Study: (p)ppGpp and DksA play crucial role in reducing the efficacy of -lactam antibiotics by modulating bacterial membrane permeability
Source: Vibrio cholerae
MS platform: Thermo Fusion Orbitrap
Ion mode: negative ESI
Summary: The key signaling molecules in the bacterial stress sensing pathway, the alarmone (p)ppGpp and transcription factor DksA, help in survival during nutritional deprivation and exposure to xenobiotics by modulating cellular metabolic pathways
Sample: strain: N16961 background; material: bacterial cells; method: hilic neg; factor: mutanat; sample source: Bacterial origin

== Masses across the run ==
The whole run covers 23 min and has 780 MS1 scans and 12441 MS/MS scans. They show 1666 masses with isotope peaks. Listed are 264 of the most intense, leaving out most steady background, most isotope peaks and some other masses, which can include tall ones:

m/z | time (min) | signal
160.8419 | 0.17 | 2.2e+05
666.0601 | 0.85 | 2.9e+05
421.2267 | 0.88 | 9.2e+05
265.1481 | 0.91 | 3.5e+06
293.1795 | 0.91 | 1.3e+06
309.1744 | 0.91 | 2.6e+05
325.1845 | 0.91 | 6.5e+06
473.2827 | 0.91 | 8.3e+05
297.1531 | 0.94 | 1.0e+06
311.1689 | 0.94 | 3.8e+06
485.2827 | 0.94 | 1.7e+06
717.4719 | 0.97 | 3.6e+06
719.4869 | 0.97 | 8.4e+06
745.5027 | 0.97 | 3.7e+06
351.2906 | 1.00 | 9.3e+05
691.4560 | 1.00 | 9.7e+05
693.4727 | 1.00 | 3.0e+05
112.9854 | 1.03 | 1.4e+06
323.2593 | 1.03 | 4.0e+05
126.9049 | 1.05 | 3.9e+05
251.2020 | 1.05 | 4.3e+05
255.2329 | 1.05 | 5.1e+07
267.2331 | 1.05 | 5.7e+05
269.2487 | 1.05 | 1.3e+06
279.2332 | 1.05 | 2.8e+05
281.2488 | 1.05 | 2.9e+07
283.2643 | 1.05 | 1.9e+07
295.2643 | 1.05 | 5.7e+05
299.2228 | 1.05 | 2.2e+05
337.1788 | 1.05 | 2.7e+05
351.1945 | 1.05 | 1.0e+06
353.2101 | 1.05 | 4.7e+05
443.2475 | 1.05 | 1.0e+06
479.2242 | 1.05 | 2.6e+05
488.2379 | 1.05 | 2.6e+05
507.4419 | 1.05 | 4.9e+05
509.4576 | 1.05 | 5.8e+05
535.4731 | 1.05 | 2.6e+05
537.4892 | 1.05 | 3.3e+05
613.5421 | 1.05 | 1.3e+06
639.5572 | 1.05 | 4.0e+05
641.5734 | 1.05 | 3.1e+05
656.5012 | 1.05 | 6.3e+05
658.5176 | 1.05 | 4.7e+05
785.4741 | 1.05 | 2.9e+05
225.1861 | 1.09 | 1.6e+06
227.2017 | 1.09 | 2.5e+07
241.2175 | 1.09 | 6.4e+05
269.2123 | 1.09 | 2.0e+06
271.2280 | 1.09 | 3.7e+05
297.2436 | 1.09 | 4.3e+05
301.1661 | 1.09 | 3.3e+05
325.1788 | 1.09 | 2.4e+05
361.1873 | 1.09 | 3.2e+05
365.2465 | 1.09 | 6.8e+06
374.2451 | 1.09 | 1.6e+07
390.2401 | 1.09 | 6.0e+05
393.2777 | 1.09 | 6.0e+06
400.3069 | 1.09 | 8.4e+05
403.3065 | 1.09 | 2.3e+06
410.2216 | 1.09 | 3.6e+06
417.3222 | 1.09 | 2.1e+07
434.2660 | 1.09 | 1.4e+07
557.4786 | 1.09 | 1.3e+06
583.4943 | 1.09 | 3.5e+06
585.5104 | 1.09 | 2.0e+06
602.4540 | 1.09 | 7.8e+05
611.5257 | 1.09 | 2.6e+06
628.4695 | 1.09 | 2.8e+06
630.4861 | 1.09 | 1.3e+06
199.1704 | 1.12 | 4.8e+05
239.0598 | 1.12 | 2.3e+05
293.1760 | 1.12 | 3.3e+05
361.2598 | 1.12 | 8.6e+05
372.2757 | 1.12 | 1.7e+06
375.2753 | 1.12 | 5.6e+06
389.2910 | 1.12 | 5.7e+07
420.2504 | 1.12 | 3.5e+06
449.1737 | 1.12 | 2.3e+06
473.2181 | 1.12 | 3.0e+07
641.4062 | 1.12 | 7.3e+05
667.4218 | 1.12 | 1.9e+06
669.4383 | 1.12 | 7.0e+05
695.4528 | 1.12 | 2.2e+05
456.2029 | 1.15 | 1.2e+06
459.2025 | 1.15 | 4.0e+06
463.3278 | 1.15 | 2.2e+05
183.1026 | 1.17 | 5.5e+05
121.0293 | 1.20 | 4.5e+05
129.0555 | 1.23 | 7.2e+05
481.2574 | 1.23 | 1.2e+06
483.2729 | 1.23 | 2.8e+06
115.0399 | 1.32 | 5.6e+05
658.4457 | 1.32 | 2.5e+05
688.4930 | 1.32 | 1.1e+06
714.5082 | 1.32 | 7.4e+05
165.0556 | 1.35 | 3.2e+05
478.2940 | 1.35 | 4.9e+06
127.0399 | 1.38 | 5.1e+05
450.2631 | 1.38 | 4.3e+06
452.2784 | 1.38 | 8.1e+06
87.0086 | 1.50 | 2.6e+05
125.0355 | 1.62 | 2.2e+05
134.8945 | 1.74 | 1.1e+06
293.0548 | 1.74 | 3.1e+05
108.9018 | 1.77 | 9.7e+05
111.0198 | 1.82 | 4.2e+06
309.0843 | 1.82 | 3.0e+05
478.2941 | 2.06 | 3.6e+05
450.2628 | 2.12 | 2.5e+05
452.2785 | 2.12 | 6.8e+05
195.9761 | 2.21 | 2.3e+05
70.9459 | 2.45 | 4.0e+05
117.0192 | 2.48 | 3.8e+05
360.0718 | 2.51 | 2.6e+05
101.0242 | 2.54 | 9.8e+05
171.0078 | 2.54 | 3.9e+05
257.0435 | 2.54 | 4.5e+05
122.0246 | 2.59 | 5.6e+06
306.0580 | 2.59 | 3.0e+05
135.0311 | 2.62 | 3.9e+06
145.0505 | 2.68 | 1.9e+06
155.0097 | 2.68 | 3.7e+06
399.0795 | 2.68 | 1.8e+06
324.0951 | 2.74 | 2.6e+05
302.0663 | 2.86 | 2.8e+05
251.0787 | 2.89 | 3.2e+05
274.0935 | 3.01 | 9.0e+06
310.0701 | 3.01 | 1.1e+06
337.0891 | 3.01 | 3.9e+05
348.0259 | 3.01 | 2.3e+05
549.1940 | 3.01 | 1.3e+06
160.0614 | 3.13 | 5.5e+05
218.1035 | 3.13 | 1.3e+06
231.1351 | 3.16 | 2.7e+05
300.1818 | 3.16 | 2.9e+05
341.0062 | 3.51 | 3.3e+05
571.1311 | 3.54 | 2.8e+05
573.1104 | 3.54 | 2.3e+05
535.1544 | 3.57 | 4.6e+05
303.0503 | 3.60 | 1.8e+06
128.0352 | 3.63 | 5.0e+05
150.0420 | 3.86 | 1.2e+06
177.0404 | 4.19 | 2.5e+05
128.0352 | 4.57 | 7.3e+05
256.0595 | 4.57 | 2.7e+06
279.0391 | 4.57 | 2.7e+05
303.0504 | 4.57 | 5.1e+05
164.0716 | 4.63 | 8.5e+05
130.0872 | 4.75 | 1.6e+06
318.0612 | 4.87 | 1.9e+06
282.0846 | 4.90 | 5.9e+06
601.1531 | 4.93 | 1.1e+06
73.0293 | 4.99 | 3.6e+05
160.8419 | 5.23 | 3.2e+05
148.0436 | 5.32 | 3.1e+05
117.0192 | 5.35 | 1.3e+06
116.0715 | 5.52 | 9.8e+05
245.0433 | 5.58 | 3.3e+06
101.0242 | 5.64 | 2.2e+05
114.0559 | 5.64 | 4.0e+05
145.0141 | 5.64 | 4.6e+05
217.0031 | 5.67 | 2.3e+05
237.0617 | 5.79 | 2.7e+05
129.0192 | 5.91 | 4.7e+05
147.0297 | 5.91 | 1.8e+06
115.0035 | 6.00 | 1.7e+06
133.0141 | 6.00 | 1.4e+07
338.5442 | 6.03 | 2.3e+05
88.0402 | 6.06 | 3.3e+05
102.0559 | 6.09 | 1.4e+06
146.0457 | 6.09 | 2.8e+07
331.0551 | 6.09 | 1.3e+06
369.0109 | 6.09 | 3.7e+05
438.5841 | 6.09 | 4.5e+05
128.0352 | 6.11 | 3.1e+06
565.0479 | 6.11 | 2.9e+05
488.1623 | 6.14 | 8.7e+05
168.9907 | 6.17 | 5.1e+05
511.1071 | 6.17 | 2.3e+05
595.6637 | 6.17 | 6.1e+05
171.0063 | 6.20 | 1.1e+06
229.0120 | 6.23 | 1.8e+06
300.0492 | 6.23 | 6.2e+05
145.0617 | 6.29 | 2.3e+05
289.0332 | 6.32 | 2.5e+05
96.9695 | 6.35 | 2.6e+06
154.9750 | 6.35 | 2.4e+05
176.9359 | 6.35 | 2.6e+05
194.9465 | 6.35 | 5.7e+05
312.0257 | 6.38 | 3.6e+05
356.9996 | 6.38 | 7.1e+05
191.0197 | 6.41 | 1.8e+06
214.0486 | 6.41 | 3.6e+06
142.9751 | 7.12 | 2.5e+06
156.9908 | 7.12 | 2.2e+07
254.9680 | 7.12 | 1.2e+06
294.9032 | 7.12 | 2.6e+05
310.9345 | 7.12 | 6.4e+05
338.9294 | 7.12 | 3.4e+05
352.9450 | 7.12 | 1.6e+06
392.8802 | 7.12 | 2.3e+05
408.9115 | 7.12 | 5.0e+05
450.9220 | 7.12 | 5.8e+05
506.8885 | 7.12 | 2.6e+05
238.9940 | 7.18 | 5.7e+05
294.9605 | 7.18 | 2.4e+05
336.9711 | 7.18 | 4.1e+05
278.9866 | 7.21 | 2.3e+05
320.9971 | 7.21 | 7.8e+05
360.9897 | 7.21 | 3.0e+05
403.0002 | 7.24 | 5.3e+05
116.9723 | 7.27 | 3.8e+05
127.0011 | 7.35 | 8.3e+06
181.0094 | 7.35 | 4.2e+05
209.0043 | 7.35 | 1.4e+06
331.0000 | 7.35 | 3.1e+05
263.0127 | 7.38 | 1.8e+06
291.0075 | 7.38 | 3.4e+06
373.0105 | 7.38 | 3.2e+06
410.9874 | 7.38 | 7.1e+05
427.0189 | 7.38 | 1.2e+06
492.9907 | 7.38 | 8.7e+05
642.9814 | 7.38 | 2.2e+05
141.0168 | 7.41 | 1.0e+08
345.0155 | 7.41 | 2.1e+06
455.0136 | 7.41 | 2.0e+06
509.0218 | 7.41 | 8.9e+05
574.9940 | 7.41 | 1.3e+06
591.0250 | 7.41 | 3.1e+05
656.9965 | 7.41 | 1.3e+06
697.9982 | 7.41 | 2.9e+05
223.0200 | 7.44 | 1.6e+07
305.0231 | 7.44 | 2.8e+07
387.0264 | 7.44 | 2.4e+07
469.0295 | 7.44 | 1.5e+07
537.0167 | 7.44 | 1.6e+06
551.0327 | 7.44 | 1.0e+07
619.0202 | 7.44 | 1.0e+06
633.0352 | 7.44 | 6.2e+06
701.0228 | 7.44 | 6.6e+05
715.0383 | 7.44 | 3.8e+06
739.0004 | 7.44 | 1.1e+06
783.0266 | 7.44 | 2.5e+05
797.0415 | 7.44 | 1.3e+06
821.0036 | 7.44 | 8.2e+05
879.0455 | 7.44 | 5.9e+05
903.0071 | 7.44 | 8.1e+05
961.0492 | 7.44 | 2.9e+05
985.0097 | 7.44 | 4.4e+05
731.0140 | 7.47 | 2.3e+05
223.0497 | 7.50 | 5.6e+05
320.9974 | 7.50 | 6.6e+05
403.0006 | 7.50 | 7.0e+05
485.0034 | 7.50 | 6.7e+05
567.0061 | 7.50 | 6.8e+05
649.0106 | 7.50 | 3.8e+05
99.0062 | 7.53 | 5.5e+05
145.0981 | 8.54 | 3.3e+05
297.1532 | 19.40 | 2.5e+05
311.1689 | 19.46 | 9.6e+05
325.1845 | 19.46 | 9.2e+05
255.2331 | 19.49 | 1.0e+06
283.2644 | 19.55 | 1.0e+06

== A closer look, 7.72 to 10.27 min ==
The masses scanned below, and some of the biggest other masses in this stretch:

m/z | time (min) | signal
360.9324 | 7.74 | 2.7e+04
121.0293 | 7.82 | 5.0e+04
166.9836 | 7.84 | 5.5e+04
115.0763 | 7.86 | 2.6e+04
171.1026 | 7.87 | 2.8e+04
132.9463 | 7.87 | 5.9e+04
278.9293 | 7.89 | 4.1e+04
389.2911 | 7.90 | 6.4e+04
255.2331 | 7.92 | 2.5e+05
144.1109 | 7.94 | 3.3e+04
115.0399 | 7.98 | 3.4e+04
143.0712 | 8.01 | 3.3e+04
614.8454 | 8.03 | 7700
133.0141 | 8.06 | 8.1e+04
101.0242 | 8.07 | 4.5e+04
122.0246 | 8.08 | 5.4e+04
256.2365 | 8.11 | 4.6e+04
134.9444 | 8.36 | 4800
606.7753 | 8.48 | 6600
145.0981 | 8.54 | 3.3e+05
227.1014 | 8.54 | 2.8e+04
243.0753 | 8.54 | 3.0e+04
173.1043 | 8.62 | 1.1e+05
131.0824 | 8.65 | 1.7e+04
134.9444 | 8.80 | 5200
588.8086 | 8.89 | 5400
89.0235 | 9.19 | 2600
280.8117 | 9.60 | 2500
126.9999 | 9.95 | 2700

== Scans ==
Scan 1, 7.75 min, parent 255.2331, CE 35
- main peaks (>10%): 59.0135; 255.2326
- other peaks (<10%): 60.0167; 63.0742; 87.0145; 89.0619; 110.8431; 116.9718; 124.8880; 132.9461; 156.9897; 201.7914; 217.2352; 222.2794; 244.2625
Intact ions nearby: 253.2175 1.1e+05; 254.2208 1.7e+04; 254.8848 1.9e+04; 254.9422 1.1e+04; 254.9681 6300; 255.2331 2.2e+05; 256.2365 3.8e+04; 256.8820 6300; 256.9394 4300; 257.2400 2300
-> Composition C16H31O2-; not identified further. A better scan would help confirm this. (p = 0.96).
Peaks: 59.0135 = C2H3O2- | 255.2326 = precursor
Structure candidates for C16H32O2 [M-H]-, most likely first: tetradecan-2-yl acetate, CCCCCCCCCCCCC(C)OC(C)=O: 0.08 | tetradecan-6-yl acetate, CCCCCCCCC(CCCCC)OC(C)=O: 0.06 | tetradecan-7-yl acetate, CCCCCCCC(CCCCCC)OC(C)=O: 0.06 | not listed: 0.80

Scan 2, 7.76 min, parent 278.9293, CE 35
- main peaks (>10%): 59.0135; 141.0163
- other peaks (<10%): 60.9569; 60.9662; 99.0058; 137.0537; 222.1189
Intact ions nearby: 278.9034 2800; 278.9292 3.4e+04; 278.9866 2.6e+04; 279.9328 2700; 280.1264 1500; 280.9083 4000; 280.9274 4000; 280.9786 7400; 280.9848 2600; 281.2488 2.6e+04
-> Likely salt cluster ion: C4H6O8ClNaK-. (p = 0.97)

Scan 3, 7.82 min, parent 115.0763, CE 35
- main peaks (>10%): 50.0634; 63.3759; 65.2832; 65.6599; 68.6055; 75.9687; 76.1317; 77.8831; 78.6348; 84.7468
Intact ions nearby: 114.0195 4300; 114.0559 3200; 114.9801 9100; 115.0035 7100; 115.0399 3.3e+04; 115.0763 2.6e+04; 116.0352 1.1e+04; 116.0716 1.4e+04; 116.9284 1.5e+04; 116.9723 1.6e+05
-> Best ion formula, uncertain: C6H11O2-. A better scan would help confirm this. Some main peaks are unassigned, so the spectrum may be mixed. The spectrum may be mixed.

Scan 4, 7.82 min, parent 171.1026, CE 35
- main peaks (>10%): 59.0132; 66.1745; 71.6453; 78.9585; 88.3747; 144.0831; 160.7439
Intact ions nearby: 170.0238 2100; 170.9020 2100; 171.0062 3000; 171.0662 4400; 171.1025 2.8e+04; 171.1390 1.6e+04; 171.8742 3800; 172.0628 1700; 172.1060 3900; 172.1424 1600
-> Best ion formula, uncertain: C9H15O3-. Some main peaks are unassigned, so the spectrum may be mixed.

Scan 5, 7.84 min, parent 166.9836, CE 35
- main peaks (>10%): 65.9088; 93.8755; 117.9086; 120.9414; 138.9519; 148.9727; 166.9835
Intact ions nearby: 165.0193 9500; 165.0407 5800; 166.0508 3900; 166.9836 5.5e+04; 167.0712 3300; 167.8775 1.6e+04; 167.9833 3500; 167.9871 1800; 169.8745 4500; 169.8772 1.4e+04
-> Likely inorganic or metal-containing ion. A better scan would help confirm this. (p = 0.78)

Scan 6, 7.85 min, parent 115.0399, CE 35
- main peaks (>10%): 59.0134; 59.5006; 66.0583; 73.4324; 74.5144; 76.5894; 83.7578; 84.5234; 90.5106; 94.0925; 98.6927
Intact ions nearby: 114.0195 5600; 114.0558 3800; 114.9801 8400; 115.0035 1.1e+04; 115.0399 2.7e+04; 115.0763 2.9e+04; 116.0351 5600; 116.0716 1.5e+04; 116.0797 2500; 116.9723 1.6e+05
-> Ion C5H7O3-, likely [M-H]- of C5H8O3; structure open. Some main peaks are unassigned, so the spectrum may be mixed. The spectrum may be mixed.

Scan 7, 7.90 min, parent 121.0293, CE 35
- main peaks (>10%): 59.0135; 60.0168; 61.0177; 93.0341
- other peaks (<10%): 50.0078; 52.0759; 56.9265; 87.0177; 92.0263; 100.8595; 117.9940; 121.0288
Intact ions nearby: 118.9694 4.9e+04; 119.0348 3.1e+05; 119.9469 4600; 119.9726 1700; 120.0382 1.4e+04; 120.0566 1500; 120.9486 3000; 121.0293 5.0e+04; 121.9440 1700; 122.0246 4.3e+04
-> Ion C7H5O2-, likely [M-H]- of C7H6O2; structure open.

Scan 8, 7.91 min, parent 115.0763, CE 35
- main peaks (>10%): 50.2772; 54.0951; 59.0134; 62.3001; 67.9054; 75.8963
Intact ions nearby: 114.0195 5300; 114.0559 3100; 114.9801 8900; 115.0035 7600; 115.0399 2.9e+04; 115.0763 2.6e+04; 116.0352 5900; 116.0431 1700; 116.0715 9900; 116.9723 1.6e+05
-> Best ion formula, uncertain: C6H11O2-. Some main peaks are unassigned, so the spectrum may be mixed. The spectrum may be mixed.

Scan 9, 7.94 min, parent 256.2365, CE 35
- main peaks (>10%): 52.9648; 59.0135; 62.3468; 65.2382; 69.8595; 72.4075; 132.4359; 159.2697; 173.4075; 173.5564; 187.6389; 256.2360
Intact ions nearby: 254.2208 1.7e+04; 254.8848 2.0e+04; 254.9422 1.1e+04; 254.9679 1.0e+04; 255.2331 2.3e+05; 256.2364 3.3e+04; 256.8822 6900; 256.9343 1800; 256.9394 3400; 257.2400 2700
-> Composition C16H31O2-; not identified further. The selected precursor is its M+1 isotope peak.

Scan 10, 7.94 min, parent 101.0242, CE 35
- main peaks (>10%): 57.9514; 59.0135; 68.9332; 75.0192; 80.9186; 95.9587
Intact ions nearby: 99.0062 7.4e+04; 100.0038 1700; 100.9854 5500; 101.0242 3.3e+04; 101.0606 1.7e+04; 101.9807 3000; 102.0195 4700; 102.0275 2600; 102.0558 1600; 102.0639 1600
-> Best ion formula, uncertain: C4H5O3-. (p = 0.58).
Peaks: 59.0135 = C2H3O2- (C2H2O lost)

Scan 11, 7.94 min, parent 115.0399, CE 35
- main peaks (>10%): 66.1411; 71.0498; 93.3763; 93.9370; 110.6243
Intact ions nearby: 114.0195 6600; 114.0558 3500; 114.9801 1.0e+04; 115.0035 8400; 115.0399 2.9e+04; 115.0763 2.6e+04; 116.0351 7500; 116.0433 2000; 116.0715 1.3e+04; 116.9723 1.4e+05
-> Composition C5H7O3-; not identified further. A better scan would help confirm this. Some main peaks are unassigned, so the spectrum may be mixed. The spectrum may be mixed.

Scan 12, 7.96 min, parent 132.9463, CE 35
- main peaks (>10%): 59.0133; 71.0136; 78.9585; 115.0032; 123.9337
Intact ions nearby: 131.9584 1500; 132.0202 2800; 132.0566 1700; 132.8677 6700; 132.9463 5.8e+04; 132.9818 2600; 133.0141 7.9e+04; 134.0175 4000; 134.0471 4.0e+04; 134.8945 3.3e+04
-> No confident formula. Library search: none. The spectrum may be mixed.

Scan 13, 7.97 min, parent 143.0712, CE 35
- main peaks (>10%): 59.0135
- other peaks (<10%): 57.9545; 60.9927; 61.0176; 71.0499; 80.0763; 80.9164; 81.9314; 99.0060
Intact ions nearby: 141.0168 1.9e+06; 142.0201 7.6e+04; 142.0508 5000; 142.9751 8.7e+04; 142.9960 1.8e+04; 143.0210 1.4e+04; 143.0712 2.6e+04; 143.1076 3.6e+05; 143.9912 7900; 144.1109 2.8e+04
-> Ion C7H11O3-, likely [M-H]- of C7H12O3; structure open. (p = 0.77) The spectrum may be mixed.
Peaks: 59.0135 = C2H3O2- (C5H8O lost)

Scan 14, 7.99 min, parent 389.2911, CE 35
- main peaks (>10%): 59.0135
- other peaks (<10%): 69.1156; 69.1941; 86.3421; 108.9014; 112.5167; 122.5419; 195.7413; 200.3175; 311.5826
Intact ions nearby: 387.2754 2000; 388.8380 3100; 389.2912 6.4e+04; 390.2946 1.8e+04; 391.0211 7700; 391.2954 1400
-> Composition C21H41O6-; not identified further. (p = 0.97).
Peaks: 59.0135 = C2H3O2-

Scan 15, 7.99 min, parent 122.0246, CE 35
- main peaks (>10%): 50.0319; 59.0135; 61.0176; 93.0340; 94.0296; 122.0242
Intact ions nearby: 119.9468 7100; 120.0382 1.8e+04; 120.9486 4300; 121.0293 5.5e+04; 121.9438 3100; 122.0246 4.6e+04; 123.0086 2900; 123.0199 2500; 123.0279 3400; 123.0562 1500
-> Best ion formula, uncertain: C6H4NO2-.

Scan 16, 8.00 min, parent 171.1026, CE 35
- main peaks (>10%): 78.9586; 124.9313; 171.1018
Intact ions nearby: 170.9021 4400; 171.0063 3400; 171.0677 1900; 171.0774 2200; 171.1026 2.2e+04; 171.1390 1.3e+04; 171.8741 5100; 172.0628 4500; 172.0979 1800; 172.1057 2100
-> Best ion formula, uncertain: C9H15O3-. A better scan would help confirm this. Some main peaks are unassigned, so the spectrum may be mixed. The spectrum may be mixed.

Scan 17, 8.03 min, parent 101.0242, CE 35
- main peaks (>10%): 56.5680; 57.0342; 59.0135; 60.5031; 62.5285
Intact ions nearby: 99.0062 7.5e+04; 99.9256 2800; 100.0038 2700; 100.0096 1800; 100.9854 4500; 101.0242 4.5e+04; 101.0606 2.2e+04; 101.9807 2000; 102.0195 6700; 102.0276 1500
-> Composition C4H5O3-; not identified further. (p = 0.95).
Peaks: 57.0342 = C3H5O- (CO2 lost) | 59.0135 = C2H3O2- (C2H2O lost)

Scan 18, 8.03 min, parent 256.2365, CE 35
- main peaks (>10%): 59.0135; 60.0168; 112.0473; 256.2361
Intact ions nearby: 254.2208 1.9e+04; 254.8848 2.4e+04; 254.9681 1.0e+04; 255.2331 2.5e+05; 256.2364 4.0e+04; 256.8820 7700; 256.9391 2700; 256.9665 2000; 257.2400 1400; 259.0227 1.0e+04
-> Ion C16H31O2-, likely [M-H]- of C16H32O2; structure open. The selected precursor is its M+1 isotope peak. (p = 0.73)

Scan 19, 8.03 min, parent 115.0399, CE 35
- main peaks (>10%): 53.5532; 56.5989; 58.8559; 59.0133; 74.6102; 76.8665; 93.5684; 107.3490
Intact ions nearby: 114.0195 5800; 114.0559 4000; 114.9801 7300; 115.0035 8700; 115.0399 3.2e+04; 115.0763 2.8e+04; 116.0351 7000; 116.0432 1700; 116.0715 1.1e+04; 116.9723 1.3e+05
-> Composition C5H7O3-; not identified further. A better scan would help confirm this. Some main peaks are unassigned, so the spectrum may be mixed. The spectrum may be mixed.

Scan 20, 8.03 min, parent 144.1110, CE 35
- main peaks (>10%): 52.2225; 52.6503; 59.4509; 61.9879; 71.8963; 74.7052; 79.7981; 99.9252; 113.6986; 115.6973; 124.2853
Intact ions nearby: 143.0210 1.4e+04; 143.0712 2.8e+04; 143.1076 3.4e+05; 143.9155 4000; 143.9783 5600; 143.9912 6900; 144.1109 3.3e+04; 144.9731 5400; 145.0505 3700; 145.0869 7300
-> Best ion formula, uncertain: C8H15O2-. The selected precursor is its M+1 isotope peak.

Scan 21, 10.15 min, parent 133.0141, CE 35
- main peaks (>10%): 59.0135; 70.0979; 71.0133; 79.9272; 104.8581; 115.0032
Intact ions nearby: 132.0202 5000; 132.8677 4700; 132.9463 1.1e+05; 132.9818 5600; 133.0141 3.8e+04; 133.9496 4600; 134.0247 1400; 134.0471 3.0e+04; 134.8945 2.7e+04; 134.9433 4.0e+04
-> Composition C4H5O5-; not identified further. (p = 1.00).
Peaks: 59.0135 = C2H3O2- (C2H2O3 lost) | 71.0133 = C3H3O2- (CH2O3 lost) | 115.0032 = C4H3O4- (H2O lost)

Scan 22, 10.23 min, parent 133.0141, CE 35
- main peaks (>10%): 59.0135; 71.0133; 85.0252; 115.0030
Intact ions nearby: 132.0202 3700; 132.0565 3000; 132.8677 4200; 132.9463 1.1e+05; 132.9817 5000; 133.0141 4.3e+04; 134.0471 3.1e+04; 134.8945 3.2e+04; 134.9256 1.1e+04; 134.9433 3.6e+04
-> Composition C4H5O5-; not identified further. (p = 1.00).
Peaks: 59.0135 = C2H3O2- (C2H2O3 lost) | 71.0133 = C3H3O2- (CH2O3 lost) | 115.0030 = C4H3O4- (H2O lost)

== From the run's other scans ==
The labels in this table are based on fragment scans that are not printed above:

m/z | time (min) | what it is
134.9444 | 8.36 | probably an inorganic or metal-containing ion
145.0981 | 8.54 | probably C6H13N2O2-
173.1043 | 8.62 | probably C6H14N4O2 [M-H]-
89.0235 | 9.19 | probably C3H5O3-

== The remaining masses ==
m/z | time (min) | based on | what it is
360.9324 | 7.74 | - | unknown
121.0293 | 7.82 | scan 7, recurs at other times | probably C7H6O2 [M-H]- (perhaps background, or a peak's tail)
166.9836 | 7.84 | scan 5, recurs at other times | probably an inorganic or metal-containing ion (perhaps background, or a peak's tail)
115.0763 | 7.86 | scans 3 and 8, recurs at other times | tentatively C6H11O2- (the spectrum may be mixed) (perhaps background, or a peak's tail)
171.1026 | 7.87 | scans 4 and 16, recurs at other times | tentatively C9H15O3- (the spectrum may be mixed) (perhaps background, or a peak's tail)
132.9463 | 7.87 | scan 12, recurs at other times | unknown (perhaps background, or a peak's tail)
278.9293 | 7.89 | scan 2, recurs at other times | probably a salt cluster ion (perhaps background, or a peak's tail)
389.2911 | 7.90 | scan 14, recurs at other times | C21H41O6- (perhaps background, or a peak's tail)
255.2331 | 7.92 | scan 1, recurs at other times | probably C16H31O2- (perhaps background, or a peak's tail)
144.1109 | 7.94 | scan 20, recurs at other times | perhaps an isotope peak of C8H15O2- (perhaps background, or a peak's tail)
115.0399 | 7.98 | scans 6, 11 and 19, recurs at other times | probably C5H8O3 [M-H]- (the spectrum may be mixed) (perhaps background, or a peak's tail)
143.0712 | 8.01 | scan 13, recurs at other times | probably C7H12O3 [M-H]- (the spectrum may be mixed) (perhaps background, or a peak's tail)
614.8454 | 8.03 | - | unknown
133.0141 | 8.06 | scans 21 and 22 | C4H5O5-
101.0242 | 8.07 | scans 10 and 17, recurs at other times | tentatively C4H5O3- (perhaps background, or a peak's tail)
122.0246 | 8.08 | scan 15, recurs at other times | tentatively C6H4NO2- (perhaps background, or a peak's tail)
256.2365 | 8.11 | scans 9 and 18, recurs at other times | perhaps an isotope peak of C16H31O2- (perhaps background, or a peak's tail)
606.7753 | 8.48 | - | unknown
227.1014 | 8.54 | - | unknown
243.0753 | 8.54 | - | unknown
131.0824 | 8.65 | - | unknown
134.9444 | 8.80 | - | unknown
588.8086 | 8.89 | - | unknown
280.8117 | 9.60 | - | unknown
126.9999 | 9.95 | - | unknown